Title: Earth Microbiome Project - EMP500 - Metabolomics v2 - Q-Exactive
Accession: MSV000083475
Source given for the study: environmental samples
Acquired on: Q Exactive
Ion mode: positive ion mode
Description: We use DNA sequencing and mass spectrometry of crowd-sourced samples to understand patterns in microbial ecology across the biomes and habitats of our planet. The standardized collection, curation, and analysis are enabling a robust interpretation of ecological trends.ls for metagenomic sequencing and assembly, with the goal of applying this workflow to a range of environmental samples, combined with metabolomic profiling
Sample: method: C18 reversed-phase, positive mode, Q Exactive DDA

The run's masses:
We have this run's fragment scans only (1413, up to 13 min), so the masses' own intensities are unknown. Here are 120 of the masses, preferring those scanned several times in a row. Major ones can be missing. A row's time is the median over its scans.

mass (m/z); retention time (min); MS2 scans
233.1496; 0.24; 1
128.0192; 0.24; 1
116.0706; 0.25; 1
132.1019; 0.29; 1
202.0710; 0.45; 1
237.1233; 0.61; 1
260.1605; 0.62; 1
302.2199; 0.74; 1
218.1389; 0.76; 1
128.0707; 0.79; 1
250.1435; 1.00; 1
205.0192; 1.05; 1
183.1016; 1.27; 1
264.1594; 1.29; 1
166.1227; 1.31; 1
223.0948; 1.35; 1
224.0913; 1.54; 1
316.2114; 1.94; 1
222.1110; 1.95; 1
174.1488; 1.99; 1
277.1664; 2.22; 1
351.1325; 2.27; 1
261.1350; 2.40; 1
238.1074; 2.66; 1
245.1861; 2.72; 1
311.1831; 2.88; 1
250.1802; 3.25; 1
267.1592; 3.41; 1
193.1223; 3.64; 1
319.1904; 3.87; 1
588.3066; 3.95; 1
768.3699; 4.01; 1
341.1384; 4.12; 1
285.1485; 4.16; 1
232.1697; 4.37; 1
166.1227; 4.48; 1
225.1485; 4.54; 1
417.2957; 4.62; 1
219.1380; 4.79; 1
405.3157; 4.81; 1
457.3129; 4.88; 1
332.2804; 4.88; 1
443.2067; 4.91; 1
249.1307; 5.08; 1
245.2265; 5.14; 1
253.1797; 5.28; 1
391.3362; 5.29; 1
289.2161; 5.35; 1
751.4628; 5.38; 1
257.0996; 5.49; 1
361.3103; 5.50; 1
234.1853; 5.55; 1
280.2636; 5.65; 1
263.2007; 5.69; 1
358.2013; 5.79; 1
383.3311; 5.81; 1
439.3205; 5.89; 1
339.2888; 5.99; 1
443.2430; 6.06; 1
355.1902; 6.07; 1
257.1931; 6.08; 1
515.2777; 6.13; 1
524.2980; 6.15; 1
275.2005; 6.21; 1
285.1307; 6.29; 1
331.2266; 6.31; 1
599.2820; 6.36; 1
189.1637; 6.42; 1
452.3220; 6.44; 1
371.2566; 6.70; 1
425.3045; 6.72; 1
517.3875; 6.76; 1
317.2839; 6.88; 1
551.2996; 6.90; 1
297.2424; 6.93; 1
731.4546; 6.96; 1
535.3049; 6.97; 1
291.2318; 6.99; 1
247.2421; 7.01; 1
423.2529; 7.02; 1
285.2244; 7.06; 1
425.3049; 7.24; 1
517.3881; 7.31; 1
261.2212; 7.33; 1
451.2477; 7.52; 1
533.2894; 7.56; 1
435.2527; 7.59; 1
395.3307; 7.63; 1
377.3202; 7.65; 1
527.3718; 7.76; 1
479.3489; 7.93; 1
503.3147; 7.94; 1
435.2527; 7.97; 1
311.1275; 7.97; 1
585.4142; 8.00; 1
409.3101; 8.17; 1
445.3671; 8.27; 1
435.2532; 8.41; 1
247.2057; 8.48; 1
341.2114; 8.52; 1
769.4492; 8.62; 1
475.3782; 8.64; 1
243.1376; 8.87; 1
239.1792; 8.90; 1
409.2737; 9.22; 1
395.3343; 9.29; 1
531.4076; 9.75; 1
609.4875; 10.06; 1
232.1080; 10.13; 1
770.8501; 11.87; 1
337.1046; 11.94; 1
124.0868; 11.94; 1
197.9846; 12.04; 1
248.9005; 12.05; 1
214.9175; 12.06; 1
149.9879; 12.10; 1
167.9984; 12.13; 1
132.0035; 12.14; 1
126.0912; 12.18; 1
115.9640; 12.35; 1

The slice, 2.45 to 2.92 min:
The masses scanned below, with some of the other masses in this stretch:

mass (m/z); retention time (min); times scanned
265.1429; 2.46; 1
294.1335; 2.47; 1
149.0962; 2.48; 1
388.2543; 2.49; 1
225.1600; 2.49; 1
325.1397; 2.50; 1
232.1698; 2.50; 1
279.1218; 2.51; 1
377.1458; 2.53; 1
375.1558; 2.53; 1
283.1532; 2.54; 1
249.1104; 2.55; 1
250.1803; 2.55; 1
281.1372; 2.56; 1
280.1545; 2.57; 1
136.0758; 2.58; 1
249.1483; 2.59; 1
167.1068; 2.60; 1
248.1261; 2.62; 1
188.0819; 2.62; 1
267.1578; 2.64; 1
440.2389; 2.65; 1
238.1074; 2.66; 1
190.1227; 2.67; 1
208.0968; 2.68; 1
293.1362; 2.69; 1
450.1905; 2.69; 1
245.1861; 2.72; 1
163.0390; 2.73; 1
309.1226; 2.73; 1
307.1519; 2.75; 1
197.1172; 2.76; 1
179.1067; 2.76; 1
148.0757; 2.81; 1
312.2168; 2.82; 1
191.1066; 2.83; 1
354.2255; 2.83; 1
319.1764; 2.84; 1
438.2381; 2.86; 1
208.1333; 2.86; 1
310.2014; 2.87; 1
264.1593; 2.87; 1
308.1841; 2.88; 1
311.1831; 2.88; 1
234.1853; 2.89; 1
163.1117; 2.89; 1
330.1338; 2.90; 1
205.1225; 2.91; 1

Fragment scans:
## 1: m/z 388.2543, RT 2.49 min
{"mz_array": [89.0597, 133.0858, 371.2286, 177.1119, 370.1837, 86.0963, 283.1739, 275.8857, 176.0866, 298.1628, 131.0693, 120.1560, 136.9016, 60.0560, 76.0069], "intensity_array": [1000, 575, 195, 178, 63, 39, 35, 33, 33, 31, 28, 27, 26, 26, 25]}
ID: Likely Octaethylene glycol, OCCOCCOCCOCCOCCOCCOCCOCCO (C16H34O9, [M+NH4]+). Likely class: Organooxygen compounds.
Ranked candidates for C16H34O9 [M+NH4]+:
- Octaethylene glycol, OCCOCCOCCOCCOCCOCCOCCOCCO, p=0.89
- something else, p=0.11
Peak assignments:
- 371.2286 C16H35O9+ (NH3 lost)
- 177.1119 C8H17O4+
- 89.0597 C4H9O2+

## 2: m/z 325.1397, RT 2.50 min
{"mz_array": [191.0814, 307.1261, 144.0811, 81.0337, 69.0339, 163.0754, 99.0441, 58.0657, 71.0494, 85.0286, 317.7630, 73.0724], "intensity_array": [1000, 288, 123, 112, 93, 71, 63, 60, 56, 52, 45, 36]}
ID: Likely Quinoxalinedione + 2Methyl +, Cc1cc2[nH]c(=O)c(=O)n(CC(O)C(O)C(O)CO)c2cc1C (C15H20N2O6, [M+H]+).
Ranked candidates for C15H20N2O6 [M+H]+:
- Quinoxalinedione + 2Methyl +, Cc1cc2[nH]c(=O)c(=O)n(CC(O)C(O)C(O)CO)c2cc1C, p=0.82
- something else, p=0.18
Peak assignments:
- 191.0814 C10H11N2O2+
- 163.0754 C10H11O2+
- 144.0811 C10H10N+
- 99.0441 C5H7O2+
- 85.0286 C4H5O2+
- 81.0337 C5H5O+
- 71.0494 C4H7O+
- 69.0339 C4H5O+
- 58.0657 C3H8N+

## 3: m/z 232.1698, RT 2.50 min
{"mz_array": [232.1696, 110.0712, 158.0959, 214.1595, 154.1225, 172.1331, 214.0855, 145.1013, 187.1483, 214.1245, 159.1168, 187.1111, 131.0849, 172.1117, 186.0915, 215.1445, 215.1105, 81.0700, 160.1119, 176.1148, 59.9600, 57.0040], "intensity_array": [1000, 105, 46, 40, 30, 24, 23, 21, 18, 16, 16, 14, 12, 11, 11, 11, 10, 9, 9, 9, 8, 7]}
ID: Ion formula probably C15H22NO+.
Ranked candidates for C15H21NO [M+H]+:
- Indanyl-N-ethylbuphedrone, CCNC(CC)C(=O)c1ccc2c(c1)CCC2, p=0.12
- something else, p=0.88
Peak assignments:
- 232.1696 precursor
- 214.1595 C15H20N+ (H2O lost)
- 187.1483 C14H19+ (CH3NO lost)
- 187.1111 C13H15O+ (C2H7N lost)
- 172.1117 C12H14N+ (C3H8O lost)
- 160.1119 C11H14N+ (C4H8O lost)
- 158.0959 C11H12N+ (C4H10O lost)
- 154.1225 C9H16NO+ (C6H6 lost)
- 131.0849 C10H11+
- 81.0700 C6H9+

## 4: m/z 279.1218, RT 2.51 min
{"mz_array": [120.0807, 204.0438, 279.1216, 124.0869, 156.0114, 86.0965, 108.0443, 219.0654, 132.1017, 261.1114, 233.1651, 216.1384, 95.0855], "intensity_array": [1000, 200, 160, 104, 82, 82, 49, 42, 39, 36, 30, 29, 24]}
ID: Small ions: 124.0869 C6H10N3+, 120.0807 C8H10N+, 86.0965 C5H12N+. No confident formula. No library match.

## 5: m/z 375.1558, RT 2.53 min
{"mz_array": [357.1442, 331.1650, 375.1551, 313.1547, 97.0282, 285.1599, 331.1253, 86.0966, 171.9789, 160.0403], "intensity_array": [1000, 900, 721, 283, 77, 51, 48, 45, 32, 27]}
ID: Ion C19H23N2O6+, likely [M+H]+ of C19H22N2O6; structure open.
Peak assignments:
- 375.1551 precursor
- 357.1442 C19H21N2O5+ (H2O lost)
- 331.1650 C18H23N2O4+ (CO2 lost)
- 313.1547 C18H21N2O3+ (CH2O3 lost)
- 285.1599 C17H21N2O2+ (C2H2O4 lost)
- 97.0282 C5H5O2+
- 86.0966 C5H12N+

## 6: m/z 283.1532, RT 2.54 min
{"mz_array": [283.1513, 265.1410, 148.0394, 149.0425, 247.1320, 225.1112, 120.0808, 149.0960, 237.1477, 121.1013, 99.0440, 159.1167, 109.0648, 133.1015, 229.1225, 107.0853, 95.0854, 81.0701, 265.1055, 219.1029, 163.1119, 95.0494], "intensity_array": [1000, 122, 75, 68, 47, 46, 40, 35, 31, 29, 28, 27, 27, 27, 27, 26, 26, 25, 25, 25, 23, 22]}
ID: Losses from the precursor: 2 H2O to 247.1320, CH2O2 to 237.1477, 3 H2O to 229.1225. Small ions: 163.1119 C11H15O+, 149.0960 C10H13O+, 120.0808 C8H10N+, 109.0648 C7H9O+, 107.0853 C8H11+, 99.0440 C5H7O2+, 95.0854 C7H11+, 95.0494 C6H7O+, 81.0701 C6H9+. No confident formula. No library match.

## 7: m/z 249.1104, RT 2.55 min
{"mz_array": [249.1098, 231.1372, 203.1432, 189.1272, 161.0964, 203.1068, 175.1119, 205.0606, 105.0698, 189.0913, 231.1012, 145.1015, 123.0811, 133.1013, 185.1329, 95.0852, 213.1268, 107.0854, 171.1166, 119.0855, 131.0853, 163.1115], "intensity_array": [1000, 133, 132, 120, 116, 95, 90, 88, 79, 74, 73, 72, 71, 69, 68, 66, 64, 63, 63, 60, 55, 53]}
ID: Ion formula probably C12H18NaO4+. A better scan would help confirm this.
Peak assignments:
- 249.1098 precursor
- 189.0913 C12H13O2+
- 175.1119 C12H15O+
- 163.1115 C11H15O+ (CH3NaO3 lost)
- 161.0964 C11H13O+
- 131.0853 C10H11+
- 123.0811 C8H11O+
- 119.0855 C9H11+
- 107.0854 C8H11+
- 105.0698 C8H9+
- 95.0852 C7H11+

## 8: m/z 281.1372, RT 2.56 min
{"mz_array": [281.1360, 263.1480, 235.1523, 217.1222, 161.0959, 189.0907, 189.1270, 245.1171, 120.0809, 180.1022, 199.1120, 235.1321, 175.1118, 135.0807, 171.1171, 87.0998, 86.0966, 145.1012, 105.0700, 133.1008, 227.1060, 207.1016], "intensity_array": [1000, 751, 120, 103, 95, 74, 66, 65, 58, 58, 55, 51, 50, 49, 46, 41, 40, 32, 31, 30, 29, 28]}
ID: Losses from the precursor: CH2O2 + H2O to 217.1222. Small ions: 171.1171 C13H15+, 135.0807 C9H11O+, 120.0809 C8H10N+, 86.0966 C5H12N+. No confident formula. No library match.

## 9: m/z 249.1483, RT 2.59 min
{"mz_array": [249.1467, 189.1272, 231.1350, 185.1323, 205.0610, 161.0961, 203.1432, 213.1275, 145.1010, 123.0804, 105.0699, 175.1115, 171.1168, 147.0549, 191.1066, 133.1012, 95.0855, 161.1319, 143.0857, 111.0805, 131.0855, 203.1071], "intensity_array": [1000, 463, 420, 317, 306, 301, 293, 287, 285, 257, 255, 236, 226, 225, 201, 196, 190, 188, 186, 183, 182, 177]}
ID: Ion C15H21O3+, likely [M+H]+ of C15H20O3; structure open.
Peak assignments:
- 249.1467 precursor
- 213.1275 C15H17O+ (2 H2O lost)
- 203.1432 C14H19O+ (CH2O2 lost)
- 203.1071 C13H15O2+ (C2H6O lost)
- 191.1066 C12H15O2+ (C3H6O lost)
- 189.1272 C13H17O+ (C2H4O2 lost)
- 185.1323 C14H17+ (CH2O2 + H2O lost)
- 175.1115 C12H15O+ (C3H6O2 lost)
- 171.1168 C13H15+ (C2H6O3 lost)
- 161.1319 C12H17+ (C3H4O3 lost)
- 161.0961 C11H13O+ (C4H8O2 lost)
- 143.0857 C11H11+
- 131.0855 C10H11+
- 123.0804 C8H11O+
- 111.0805 C7H11O+
- 105.0699 C8H9+
- 95.0855 C7H11+

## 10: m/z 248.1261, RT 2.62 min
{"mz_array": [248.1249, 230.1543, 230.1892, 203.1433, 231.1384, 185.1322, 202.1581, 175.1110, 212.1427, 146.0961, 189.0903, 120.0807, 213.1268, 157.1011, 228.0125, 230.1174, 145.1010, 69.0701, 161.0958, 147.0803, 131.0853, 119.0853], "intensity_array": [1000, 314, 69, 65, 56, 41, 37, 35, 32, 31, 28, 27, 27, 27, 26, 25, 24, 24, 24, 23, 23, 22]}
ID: Ion formula probably C12H19NNaO3+. Another ion of the same compound would help confirm this.

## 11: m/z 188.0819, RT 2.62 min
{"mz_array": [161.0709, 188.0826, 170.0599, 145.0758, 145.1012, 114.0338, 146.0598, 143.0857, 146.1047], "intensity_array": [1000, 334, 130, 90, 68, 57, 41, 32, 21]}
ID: Ion C10H10N3O+, likely [M+H]+ of C10H9N3O; structure open.
Peak assignments:
- 188.0826 precursor
- 161.0709 C9H9N2O+ (HCN lost)
- 146.0598 C9H8NO+ (CH2N2 lost)
- 145.0758 C9H9N2+ (HNCO lost)

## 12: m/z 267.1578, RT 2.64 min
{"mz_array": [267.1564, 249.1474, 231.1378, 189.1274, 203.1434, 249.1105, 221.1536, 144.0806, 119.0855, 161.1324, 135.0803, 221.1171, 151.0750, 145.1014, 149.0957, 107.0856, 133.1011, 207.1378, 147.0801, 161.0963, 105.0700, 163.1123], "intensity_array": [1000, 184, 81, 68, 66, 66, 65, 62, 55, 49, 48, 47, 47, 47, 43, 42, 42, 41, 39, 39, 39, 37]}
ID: Losses from the precursor: H2O to 249.1474, 2 H2O to 231.1378, C2H6O to 221.1171, C2H4O2 to 207.1378. Small ions: 161.1324 C12H17+, 149.0957 C10H13O+, 147.0801 C10H11O+, 144.0806 C10H10N+, 135.0803 C9H11O+, 119.0855 C9H11+, 107.0856 C8H11+, 105.0700 C8H9+. No confident formula. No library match.

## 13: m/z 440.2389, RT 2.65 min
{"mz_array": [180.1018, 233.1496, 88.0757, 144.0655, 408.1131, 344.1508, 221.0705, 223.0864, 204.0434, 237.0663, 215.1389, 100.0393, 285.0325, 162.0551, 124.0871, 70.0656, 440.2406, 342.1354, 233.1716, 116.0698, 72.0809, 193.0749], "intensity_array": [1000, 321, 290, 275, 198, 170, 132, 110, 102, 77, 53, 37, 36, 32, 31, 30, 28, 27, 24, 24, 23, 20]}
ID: Ion formula probably C21H34N3O7+. Another ion of the same compound would help confirm this.
Peak assignments:
- 440.2406 precursor
- 237.0663 C14H9N2O2+
- 233.1496 C10H21N2O4+
- 223.0864 C14H11N2O+
- 221.0705 C14H9N2O+
- 215.1389 C10H19N2O3+
- 180.1018 C10H14NO2+
- 144.0655 C6H10NO3+
- 88.0757 C4H10NO+

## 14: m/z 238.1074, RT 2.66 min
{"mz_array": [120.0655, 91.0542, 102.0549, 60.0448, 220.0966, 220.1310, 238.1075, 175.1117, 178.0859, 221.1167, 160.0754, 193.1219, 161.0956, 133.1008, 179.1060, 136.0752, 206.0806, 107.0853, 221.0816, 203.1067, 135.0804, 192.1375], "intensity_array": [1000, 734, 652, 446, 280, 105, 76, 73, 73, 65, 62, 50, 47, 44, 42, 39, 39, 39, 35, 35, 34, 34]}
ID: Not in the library, but it fragments like a known compound (O=C(Cc1ccccc1)NC(CO)C(=O)O) offset by +14.0157 = +CH2. (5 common, 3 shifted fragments) Likely C12H15NO4, observed as [M+H]+. Reads as one more CH2 (methylated form or homolog). The formula is firmer than the structure.
Peak assignments:
- 238.1075 precursor
- 221.0816 C12H13O4+ (NH3 lost)
- 220.0966 C12H14NO3+ (H2O lost)
- 206.0806 C11H12NO3+ (CH4O lost)
- 178.0859 C10H12NO2+ (C2H4O2 lost)
- 160.0754 C10H10NO+ (C2H6O3 lost)
- 120.0655 C4H10NO3+
- 102.0549 C4H8NO2+
- 91.0542 C7H7+
- 60.0448 C2H6NO+

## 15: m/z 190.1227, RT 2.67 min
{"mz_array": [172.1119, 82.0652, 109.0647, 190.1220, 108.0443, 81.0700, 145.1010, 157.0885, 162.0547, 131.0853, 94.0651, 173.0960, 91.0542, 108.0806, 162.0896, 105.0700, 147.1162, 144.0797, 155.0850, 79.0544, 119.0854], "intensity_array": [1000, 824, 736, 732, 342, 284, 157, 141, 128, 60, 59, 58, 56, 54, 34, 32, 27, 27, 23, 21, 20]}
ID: Ion formula C12H16NO+; adduct and structure open.
Peak assignments:
- 190.1220 precursor
- 173.0960 C12H13O+ (NH3 lost)
- 172.1119 C12H14N+ (H2O lost)
- 157.0885 C11H11N+•
- 131.0853 C10H11+ (C2H5NO lost)
- 109.0647 C7H9O+ (C5H7N lost)
- 108.0806 C7H10N+ (C5H6O lost)
- 108.0443 C6H6NO+ (C6H10 lost)
- 94.0651 C6H8N+ (C6H8O lost)
- 91.0542 C7H7+ (C5H9NO lost)
- 82.0652 C5H8N+
- 81.0700 C6H9+

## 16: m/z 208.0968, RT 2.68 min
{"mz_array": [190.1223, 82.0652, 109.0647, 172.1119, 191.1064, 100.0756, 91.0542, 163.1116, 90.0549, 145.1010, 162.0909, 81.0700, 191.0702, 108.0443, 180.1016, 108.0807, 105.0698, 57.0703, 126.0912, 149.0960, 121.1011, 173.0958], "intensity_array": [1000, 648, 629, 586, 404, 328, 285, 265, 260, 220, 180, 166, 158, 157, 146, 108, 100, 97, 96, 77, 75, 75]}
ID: Ion formula probably C11H14NO3+.
Peak assignments:
- 191.0702 C11H11O3+ (NH3 lost)
- 180.1016 C10H14NO2+ (CO lost)
- 162.0909 C10H12NO+ (CH2O2 lost)
- 149.0960 C10H13O+ (CHNO2 lost)
- 126.0912 C7H12NO+ (C4H2O2 lost)
- 109.0647 C7H9O+ (C4H5NO2 lost)
- 108.0807 C7H10N+
- 108.0443 C6H6NO+
- 105.0698 C8H9+
- 100.0756 C5H10NO+
- 91.0542 C7H7+
- 90.0549 C3H8NO2+
- 82.0652 C5H8N+
- 81.0700 C6H9+
- 57.0703 C4H9+

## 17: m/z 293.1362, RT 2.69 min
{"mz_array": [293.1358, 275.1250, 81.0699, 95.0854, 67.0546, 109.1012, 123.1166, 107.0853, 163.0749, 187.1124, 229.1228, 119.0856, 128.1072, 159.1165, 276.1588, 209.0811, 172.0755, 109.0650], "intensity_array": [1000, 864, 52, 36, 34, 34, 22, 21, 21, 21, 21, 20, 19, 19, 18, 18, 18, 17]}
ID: Ion C14H22NaO5+, likely [M+Na]+ of C14H22O5; structure open.
Peak assignments:
- 293.1358 precursor
- 275.1250 C14H20NaO4+ (H2O lost)
- 95.0854 C7H11+
- 81.0699 C6H9+

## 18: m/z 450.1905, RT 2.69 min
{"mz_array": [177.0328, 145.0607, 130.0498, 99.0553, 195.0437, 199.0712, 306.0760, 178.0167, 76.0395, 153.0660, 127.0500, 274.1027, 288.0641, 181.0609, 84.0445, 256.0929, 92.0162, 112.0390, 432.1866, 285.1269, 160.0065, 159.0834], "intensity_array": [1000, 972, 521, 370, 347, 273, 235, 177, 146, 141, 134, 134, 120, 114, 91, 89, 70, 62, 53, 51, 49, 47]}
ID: Ion C18H32N3O8S+, likely [M+H]+ of C18H31N3O8S; structure open.
Peak assignments:
- 306.0760 C10H16N3O6S+
- 288.0641 C10H14N3O5S+
- 285.1269 C13H21N2O3S+
- 274.1027 C10H16N3O6+
- 256.0929 C10H14N3O5+
- 199.0712 C8H11N2O4+
- 181.0609 C8H9N2O3+
- 178.0167 C5H8NO4S+
- 160.0065 C5H6NO3S+
- 159.0834 C8H15OS+
- 153.0660 C7H9N2O2+
- 145.0607 C5H9N2O3+
- 130.0498 C5H8NO3+
- 127.0500 C5H7N2O2+
- 112.0390 C5H6NO2+
- 99.0553 C4H7N2O+
- 92.0162 C2H6NOS+
- 84.0445 C4H6NO+
- 76.0395 C2H6NO2+

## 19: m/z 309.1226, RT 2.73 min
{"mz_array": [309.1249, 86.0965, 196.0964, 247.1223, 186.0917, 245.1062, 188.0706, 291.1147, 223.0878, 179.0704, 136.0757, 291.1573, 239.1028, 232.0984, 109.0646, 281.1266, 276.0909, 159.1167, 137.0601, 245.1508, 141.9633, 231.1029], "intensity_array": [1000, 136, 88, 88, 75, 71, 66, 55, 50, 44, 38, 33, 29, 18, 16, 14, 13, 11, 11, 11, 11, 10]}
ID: Ion formula probably C18H17N2O3+. A better scan would help confirm this.

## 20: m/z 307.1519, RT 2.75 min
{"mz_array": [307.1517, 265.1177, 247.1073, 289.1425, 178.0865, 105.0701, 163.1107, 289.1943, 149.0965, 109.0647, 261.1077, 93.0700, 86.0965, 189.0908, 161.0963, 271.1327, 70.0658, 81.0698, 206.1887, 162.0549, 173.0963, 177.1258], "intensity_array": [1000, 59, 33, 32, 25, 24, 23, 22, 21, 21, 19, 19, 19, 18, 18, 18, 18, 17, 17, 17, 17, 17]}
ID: Losses from the precursor: H2O to 289.1425. Small ions: 149.0965 C10H13O+, 109.0647 C7H9O+, 105.0701 C8H9+, 93.0700 C7H9+, 86.0965 C5H12N+, 81.0698 C6H9+. No confident formula. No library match.

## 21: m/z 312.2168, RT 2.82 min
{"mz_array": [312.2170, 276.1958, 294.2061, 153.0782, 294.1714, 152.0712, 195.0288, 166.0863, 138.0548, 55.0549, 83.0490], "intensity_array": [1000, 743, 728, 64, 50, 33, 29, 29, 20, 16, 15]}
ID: Ion C17H30NO4+, likely [M+H]+ of C17H29NO4; structure open.
Peak assignments:
- 312.2170 precursor
- 294.2061 C17H28NO3+ (H2O lost)
- 276.1958 C17H26NO2+ (2 H2O lost)
- 152.0712 C8H10NO2+

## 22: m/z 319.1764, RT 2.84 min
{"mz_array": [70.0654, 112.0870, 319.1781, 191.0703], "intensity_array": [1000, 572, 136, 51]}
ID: Ranked ion formulas (unconfirmed): C16H23N4O3+, score 0.87. If right, neutral C16H22N4O3, [M+H]+. Under C16H23N4O3+: assigned ions: 191.0703 C11H11O3+, 112.0870 C5H10N3+, 70.0654 C4H8N+. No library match.

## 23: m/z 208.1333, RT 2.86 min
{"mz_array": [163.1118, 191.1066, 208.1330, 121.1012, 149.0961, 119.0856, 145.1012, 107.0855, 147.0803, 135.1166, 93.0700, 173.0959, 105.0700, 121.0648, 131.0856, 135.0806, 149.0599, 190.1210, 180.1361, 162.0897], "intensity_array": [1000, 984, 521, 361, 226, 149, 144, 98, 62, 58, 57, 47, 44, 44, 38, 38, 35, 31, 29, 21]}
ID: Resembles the [M+H]+ spectrum of 2-Methyl-3-methoxy-4-phenylbutyric acid (COC(Cc1ccccc1)C(C)C(=O)O, m/z 209.1172); the precursor differs by +HN -O. (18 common, 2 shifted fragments) Likely C12H17NO2, observed as [M+H]+. Most simply O replaced by NH (such as acid to amide), position undetermined. Treat the relationship as a lead only.
Peak assignments:
- 208.1330 precursor
- 191.1066 C12H15O2+ (NH3 lost)
- 173.0959 C12H13O+ (H2O + NH3 lost)
- 163.1118 C11H15O+ (CH3NO lost)
- 149.0961 C10H13O+ (C2H5NO lost)
- 149.0599 C9H9O2+ (C3H9N lost)
- 147.0803 C10H11O+ (C2H7NO lost)
- 131.0856 C10H11+ (C2H7NO2 lost)
- 119.0856 C9H11+ (C3H7NO2 lost)
- 107.0855 C8H11+
- 105.0700 C8H9+
- 93.0700 C7H9+

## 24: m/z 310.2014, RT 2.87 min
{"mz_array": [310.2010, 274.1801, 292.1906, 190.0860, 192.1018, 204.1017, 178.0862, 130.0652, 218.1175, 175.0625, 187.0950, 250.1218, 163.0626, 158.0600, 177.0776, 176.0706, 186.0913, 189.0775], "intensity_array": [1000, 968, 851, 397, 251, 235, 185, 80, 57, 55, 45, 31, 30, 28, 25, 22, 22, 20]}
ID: Ion C17H28NO4+, likely [M+H]+ of C17H27NO4; structure open.
Peak assignments:
- 310.2010 precursor
- 292.1906 C17H26NO3+ (H2O lost)
- 274.1801 C17H24NO2+ (2 H2O lost)
- 192.1018 C11H14NO2+
- 178.0862 C10H12NO2+
- 130.0652 C9H8N+

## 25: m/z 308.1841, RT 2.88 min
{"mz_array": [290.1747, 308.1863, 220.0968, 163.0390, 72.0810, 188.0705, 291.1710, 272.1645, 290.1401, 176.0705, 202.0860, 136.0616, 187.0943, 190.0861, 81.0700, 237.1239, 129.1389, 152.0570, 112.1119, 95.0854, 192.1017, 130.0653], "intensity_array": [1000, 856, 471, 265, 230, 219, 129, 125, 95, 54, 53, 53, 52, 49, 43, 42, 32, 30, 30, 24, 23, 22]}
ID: Losses from the precursor: H2O to 290.1747. Small ions: 136.0616 C5H6N5+, 72.0810 C4H10N+. No confident formula. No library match.

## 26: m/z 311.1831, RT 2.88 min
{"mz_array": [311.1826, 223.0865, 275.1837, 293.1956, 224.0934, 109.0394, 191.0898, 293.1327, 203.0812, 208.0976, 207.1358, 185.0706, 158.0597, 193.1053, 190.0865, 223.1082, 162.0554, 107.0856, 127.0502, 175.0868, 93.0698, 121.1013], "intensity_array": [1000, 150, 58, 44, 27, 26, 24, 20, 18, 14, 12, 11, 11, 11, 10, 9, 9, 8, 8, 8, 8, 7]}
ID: Ion formula probably C15H28NaO5+. A better scan would help confirm this.

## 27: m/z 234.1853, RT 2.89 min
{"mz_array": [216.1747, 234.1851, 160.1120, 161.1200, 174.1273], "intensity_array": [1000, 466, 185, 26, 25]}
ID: Ion C15H24NO+, likely [M+H]+ of C15H23NO; structure open.
Ranked candidates for C15H23NO [M+H]+:
- Cananodine, Cc1ccc2c(n1)CC(C(C)(C)O)CCC2C, p=0.10
- something else, p=0.90
Peak assignments:
- 234.1851 precursor
- 216.1747 C15H22N+ (H2O lost)
- 160.1120 C11H14N+ (C4H10O lost)

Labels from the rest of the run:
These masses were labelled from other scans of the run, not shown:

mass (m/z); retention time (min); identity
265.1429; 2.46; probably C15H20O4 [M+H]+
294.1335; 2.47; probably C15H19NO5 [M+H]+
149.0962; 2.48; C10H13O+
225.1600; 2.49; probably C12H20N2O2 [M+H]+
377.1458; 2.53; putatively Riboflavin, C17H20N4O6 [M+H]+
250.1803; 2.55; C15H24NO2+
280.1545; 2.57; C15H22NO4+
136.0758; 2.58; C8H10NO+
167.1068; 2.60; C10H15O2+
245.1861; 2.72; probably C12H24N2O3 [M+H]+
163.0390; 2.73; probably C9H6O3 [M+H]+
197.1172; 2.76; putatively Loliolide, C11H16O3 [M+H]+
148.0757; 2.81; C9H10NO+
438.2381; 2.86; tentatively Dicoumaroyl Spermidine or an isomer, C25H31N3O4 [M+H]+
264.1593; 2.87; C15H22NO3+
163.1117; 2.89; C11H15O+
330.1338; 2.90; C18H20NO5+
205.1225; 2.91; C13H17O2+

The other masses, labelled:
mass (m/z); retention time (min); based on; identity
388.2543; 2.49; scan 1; likely Octaethylene glycol, C16H34O9 [M+NH4]+, usually a lab contaminant
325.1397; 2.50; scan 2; likely Quinoxalinedione + 2Methyl +, C15H20N2O6 [M+H]+
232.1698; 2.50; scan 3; tentatively C15H22NO+
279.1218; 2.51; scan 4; no label
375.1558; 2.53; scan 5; probably C19H22N2O6 [M+H]+
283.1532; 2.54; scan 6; no label
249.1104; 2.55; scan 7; tentatively C12H18NaO4+
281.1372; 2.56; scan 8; no label
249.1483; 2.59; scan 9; probably C15H20O3 [M+H]+
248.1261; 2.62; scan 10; tentatively C12H19NNaO3+
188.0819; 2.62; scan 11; probably C10H9N3O [M+H]+
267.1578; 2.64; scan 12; no label
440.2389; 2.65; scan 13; tentatively C21H34N3O7+
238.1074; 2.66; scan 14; probably C12H15NO4 [M+H]+
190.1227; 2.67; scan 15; C12H16NO+
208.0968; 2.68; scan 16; tentatively C11H14NO3+
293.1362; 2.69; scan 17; probably C14H22O5 [M+Na]+
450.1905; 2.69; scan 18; probably C18H31N3O8S [M+H]+
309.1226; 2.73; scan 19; tentatively C18H17N2O3+
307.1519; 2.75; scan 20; no label
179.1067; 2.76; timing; probably [M+H-H2O]+ of the molecule that gives 197.1172 (putatively Loliolide)
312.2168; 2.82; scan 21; probably C17H29NO4 [M+H]+
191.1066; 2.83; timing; probably [M+H-NH3]+ of the molecule that gives 208.1333 (C12H17NO2)
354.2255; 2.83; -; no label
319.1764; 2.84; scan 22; no label
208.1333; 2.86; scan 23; probably C12H17NO2 [M+H]+
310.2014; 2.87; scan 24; probably C17H27NO4 [M+H]+
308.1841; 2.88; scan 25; no label
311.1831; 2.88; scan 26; tentatively C15H28NaO5+
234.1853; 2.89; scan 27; probably C15H23NO [M+H]+

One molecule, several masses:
- At 2.76 min, 2 masses probably come from one molecule, putatively Loliolide (C11H16O3): 197.1172 [M+H]+ and 179.1067 [M+H-H2O]+.
- At 2.86 min, 2 masses probably come from one molecule, C12H17NO2: 208.1333 [M+H]+ and 191.1066 [M+H-NH3]+.